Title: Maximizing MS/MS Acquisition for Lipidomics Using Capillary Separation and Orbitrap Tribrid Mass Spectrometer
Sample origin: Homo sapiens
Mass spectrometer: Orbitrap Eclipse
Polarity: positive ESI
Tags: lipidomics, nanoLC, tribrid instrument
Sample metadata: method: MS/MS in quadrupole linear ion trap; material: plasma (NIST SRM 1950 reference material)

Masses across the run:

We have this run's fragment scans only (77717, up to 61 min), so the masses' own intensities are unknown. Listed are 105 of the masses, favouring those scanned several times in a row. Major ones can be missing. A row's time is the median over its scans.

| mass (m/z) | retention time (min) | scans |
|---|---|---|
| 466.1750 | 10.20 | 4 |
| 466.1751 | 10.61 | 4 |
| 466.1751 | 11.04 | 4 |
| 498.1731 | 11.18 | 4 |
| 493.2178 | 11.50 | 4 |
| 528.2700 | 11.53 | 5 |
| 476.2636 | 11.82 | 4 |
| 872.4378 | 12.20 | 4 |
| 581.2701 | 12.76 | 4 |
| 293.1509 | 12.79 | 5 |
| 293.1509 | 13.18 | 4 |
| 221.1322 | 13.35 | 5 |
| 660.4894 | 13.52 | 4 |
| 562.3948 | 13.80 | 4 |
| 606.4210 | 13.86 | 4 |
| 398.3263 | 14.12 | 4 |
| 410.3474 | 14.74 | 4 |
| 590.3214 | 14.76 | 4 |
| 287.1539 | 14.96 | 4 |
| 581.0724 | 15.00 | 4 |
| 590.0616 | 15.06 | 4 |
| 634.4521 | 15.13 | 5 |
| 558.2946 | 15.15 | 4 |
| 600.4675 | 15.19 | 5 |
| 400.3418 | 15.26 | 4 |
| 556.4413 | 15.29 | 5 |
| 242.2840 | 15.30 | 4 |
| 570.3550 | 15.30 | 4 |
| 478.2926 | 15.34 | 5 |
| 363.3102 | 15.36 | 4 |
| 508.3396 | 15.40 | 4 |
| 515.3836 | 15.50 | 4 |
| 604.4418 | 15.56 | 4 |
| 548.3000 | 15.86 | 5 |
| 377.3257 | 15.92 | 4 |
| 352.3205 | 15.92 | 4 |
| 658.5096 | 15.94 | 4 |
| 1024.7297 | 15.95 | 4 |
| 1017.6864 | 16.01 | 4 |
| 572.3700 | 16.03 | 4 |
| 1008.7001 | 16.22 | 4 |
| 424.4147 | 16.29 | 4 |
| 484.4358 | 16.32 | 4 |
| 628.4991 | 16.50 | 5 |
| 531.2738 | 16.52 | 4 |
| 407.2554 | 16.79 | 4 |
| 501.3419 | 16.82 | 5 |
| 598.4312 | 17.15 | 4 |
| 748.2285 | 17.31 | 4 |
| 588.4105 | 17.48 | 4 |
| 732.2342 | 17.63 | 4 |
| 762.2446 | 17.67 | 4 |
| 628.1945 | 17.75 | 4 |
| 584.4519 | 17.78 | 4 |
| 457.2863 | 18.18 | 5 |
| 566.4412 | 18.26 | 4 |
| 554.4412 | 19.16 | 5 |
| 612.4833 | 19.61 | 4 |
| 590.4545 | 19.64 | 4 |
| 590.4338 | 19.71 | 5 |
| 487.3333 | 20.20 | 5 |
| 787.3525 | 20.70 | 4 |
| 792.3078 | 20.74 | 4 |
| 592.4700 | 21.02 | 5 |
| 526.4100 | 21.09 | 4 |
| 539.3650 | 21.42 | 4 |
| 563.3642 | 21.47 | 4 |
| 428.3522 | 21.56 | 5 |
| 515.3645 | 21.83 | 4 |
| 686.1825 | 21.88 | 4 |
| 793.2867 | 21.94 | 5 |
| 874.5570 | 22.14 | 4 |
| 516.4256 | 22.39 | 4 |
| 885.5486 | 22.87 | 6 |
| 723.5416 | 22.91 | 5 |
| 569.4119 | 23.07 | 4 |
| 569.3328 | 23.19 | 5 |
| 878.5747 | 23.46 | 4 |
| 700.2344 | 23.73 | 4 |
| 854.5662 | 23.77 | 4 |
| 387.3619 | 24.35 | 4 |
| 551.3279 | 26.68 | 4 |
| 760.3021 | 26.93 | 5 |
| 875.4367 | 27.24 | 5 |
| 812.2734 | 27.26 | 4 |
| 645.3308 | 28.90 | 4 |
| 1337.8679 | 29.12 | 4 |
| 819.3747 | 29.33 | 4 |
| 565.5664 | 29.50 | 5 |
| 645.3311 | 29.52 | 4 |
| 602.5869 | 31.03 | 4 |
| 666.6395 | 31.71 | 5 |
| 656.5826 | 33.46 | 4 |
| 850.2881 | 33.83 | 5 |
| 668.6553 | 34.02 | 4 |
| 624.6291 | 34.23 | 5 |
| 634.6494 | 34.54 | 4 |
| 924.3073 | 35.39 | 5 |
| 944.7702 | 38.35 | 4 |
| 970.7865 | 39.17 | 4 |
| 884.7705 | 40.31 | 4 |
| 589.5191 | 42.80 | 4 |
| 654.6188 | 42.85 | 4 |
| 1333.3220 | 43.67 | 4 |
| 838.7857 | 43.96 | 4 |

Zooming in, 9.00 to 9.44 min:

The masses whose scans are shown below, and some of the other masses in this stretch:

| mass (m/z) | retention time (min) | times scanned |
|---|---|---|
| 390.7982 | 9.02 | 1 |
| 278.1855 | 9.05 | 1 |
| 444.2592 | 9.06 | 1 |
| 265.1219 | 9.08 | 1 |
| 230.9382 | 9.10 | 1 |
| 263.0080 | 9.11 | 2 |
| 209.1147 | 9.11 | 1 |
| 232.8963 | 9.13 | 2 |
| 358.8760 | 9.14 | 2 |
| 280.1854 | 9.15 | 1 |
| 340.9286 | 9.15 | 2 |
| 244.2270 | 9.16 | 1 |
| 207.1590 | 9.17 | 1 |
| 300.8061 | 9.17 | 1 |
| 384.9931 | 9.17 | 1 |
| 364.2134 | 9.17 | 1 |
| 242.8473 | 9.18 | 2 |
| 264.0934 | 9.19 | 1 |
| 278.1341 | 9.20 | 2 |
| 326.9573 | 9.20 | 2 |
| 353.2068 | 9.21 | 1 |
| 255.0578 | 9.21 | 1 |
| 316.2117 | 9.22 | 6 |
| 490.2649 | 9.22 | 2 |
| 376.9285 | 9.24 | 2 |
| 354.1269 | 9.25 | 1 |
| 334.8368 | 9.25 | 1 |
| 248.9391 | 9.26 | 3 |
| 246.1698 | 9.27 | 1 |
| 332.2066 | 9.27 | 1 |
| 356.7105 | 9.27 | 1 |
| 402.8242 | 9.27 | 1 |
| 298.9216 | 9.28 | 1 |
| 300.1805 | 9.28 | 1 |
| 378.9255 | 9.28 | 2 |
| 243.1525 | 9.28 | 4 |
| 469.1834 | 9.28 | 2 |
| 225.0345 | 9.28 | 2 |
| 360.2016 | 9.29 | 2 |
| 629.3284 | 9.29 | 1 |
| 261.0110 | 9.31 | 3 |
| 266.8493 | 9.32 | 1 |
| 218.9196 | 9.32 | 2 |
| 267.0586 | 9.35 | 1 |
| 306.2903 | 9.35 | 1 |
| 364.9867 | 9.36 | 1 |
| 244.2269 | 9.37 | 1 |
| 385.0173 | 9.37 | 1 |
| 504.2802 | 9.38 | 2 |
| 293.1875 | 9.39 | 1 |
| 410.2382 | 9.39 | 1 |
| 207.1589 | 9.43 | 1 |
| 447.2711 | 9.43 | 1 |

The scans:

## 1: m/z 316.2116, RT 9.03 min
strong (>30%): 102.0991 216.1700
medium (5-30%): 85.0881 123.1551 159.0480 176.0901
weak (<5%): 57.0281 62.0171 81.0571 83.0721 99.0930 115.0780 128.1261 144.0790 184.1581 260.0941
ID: Composition C16H30NO5+; not identified further. This scan alone may not settle the call.

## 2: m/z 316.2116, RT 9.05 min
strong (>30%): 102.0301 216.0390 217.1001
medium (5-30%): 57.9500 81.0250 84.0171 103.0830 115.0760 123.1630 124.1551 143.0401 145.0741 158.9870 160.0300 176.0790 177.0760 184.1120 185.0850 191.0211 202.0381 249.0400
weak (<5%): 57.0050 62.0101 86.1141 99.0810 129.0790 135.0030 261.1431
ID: Composition C16H30NO5+; not identified further. This scan alone may not settle the call. Much of the strong signal is not assigned to this ion.

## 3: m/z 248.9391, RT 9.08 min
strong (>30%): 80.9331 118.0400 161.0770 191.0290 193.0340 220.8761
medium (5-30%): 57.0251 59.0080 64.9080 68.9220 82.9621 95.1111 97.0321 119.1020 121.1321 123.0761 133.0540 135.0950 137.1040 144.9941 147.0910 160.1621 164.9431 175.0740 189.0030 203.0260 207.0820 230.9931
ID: No annotation.

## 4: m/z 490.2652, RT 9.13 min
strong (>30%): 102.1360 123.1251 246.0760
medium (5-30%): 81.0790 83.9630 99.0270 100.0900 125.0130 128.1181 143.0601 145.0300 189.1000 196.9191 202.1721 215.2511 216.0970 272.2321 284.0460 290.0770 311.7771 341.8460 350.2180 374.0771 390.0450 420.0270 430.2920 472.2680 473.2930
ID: No confident match or formula.

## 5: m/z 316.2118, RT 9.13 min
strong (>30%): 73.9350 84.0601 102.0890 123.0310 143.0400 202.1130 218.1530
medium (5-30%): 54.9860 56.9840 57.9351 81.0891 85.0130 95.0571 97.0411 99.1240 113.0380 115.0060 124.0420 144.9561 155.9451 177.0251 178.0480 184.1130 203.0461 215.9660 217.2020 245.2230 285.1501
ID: Ion formula probably C16H30NO5+. Much of the strong signal is not assigned to this ion.

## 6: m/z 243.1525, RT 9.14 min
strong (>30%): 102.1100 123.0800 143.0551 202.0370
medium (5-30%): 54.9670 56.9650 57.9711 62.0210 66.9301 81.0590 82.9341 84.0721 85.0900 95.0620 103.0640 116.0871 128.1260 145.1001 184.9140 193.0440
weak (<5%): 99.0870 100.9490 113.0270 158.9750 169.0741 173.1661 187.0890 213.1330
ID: Ion formula probably C12H23N2OS+. This scan alone may not settle the call. Much of the strong signal is not assigned to this ion.

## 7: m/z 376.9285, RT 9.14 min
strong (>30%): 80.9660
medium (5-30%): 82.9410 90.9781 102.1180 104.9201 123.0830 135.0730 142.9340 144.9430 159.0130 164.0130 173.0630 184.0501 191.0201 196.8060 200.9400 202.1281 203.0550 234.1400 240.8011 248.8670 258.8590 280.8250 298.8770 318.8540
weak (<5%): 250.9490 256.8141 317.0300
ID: Reads as inorganic or metal-containing ion. This scan alone may not settle the call.

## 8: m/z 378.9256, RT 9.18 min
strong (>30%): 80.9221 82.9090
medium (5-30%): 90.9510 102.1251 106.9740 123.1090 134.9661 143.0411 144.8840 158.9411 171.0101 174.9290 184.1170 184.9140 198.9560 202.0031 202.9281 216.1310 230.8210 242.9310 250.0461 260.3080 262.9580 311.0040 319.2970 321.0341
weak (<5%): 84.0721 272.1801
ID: Reads as inorganic or metal-containing ion. This scan alone may not settle the call.

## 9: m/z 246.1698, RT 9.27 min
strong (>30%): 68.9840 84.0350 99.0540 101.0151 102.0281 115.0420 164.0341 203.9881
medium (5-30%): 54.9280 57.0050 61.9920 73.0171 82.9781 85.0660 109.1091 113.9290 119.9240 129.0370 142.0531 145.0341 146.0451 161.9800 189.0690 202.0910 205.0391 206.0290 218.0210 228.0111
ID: Ion formula probably C12H24NO4+. Much of the strong signal is not assigned to this ion.

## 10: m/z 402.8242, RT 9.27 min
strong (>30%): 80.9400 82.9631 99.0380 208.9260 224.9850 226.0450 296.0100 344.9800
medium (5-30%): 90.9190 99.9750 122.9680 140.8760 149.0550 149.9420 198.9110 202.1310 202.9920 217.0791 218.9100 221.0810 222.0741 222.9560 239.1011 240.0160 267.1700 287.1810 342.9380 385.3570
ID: Reads as inorganic or metal-containing ion. This scan alone may not settle the call.

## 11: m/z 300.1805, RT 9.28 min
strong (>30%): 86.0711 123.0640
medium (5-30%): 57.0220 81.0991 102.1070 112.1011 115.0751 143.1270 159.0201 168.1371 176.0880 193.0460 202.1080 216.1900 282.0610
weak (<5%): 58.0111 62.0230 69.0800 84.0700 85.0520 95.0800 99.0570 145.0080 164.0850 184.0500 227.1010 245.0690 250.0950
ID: No annotation.

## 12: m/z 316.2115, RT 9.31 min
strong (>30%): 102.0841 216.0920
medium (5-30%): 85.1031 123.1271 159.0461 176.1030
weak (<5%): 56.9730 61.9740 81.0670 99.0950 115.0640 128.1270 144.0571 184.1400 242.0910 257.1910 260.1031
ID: Ion formula probably C16H30NO5+. This scan alone may not settle the call. Much of the strong signal is not assigned to this ion.

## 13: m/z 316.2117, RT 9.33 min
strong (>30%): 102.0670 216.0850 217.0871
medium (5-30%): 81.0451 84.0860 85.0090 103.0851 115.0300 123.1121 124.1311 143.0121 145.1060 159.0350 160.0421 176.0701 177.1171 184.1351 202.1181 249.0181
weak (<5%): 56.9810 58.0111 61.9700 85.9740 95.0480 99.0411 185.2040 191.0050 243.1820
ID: Ion formula probably C16H30NO5+. Much of the strong signal is not assigned to this ion.

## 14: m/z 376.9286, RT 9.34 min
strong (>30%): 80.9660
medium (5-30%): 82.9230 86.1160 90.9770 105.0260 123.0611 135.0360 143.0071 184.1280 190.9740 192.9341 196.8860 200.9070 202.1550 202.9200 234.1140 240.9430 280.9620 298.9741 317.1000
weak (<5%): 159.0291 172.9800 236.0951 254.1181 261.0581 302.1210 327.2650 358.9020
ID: Reads as inorganic or metal-containing ion. This scan alone may not settle the call.

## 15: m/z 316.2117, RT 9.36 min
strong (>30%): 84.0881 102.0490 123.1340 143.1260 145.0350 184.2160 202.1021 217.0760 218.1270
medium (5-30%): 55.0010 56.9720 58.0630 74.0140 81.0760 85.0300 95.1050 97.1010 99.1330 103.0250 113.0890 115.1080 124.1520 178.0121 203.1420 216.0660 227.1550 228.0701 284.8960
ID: Ion formula probably C16H30NO5+. Much of the strong signal is not assigned to this ion.

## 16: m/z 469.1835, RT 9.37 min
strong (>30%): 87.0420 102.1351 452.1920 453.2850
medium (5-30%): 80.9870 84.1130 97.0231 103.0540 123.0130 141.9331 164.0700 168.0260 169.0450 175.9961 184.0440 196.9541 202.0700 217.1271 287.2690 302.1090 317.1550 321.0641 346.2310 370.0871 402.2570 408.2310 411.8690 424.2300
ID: Not annotated.

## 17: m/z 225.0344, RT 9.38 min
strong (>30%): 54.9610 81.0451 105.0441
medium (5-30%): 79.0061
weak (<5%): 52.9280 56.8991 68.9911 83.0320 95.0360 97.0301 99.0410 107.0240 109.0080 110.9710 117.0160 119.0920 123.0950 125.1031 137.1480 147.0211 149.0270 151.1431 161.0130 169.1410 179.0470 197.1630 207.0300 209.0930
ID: Unassigned.

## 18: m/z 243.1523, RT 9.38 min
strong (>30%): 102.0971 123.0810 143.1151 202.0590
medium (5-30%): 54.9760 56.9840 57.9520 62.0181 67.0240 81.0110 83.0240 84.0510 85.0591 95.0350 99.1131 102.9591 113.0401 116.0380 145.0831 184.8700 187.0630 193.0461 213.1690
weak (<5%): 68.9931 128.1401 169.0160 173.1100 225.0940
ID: Ion formula probably C12H23N2OS+. This scan alone may not settle the call. Much of the strong signal is not assigned to this ion.

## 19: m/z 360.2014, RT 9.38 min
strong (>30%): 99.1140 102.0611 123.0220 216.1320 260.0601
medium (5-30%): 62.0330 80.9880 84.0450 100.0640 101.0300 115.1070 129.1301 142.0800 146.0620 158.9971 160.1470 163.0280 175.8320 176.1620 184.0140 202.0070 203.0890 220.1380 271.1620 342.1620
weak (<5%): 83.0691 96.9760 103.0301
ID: Composition C17H30NO7+; not identified further. This scan alone may not settle the call. Much of the strong signal is not assigned to this ion.

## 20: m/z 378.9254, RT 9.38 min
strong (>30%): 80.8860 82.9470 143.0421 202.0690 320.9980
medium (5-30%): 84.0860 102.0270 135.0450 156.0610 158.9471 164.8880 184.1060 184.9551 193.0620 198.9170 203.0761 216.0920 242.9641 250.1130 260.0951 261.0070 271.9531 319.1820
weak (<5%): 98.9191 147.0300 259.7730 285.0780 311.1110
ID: Reads as inorganic or metal-containing ion. This scan alone may not settle the call.

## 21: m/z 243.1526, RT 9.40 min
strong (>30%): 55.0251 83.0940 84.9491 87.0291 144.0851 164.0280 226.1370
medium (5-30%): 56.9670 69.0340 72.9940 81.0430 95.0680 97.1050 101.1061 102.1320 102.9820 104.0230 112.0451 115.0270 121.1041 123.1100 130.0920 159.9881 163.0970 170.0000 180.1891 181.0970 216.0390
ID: Ion formula probably C12H23N2OS+. This scan alone may not settle the call. Much of the strong signal is not assigned to this ion.

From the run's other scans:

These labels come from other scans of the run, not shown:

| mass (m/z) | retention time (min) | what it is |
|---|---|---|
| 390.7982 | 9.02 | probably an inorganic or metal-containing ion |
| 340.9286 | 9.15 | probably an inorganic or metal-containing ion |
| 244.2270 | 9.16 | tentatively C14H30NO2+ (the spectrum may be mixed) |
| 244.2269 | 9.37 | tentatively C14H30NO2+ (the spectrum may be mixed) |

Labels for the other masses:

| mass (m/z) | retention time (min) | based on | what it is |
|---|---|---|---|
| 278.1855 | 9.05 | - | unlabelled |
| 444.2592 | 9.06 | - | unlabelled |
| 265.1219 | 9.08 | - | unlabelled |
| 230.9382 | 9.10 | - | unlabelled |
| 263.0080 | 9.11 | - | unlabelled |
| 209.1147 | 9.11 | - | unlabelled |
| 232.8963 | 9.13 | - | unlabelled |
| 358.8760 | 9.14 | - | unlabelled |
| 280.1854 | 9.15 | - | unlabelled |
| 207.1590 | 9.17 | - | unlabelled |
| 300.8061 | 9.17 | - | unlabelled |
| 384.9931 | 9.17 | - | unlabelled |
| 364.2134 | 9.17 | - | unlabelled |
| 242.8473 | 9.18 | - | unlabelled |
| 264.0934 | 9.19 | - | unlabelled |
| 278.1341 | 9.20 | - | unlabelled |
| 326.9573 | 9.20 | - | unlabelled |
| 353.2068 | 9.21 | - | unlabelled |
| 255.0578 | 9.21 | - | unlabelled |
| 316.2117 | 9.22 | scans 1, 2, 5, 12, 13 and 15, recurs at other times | probably C16H30NO5+ (perhaps background, or a peak's tail) |
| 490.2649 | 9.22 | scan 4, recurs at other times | unlabelled (perhaps background, or a peak's tail) |
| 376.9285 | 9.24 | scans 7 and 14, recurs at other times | probably an inorganic or metal-containing ion (perhaps background, or a peak's tail) |
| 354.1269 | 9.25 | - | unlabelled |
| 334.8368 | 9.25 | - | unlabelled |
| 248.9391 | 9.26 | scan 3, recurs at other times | unlabelled (perhaps background, or a peak's tail) |
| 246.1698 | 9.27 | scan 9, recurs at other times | tentatively C12H24NO4+ (the spectrum may be mixed) (perhaps background, or a peak's tail) |
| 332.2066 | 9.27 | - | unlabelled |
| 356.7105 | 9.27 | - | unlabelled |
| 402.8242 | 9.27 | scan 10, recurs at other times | probably an inorganic or metal-containing ion (perhaps background, or a peak's tail) |
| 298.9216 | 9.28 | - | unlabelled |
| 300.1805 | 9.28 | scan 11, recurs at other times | unlabelled (perhaps background, or a peak's tail) |
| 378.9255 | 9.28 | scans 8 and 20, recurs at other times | probably an inorganic or metal-containing ion (perhaps background, or a peak's tail) |
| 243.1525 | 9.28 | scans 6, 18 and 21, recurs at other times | tentatively C12H23N2OS+ (the spectrum may be mixed) (perhaps background, or a peak's tail) |
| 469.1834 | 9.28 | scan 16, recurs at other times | unlabelled (perhaps background, or a peak's tail) |
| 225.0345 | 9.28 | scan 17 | unlabelled |
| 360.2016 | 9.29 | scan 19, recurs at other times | probably C17H30NO7+ (the spectrum may be mixed) (perhaps background, or a peak's tail) |
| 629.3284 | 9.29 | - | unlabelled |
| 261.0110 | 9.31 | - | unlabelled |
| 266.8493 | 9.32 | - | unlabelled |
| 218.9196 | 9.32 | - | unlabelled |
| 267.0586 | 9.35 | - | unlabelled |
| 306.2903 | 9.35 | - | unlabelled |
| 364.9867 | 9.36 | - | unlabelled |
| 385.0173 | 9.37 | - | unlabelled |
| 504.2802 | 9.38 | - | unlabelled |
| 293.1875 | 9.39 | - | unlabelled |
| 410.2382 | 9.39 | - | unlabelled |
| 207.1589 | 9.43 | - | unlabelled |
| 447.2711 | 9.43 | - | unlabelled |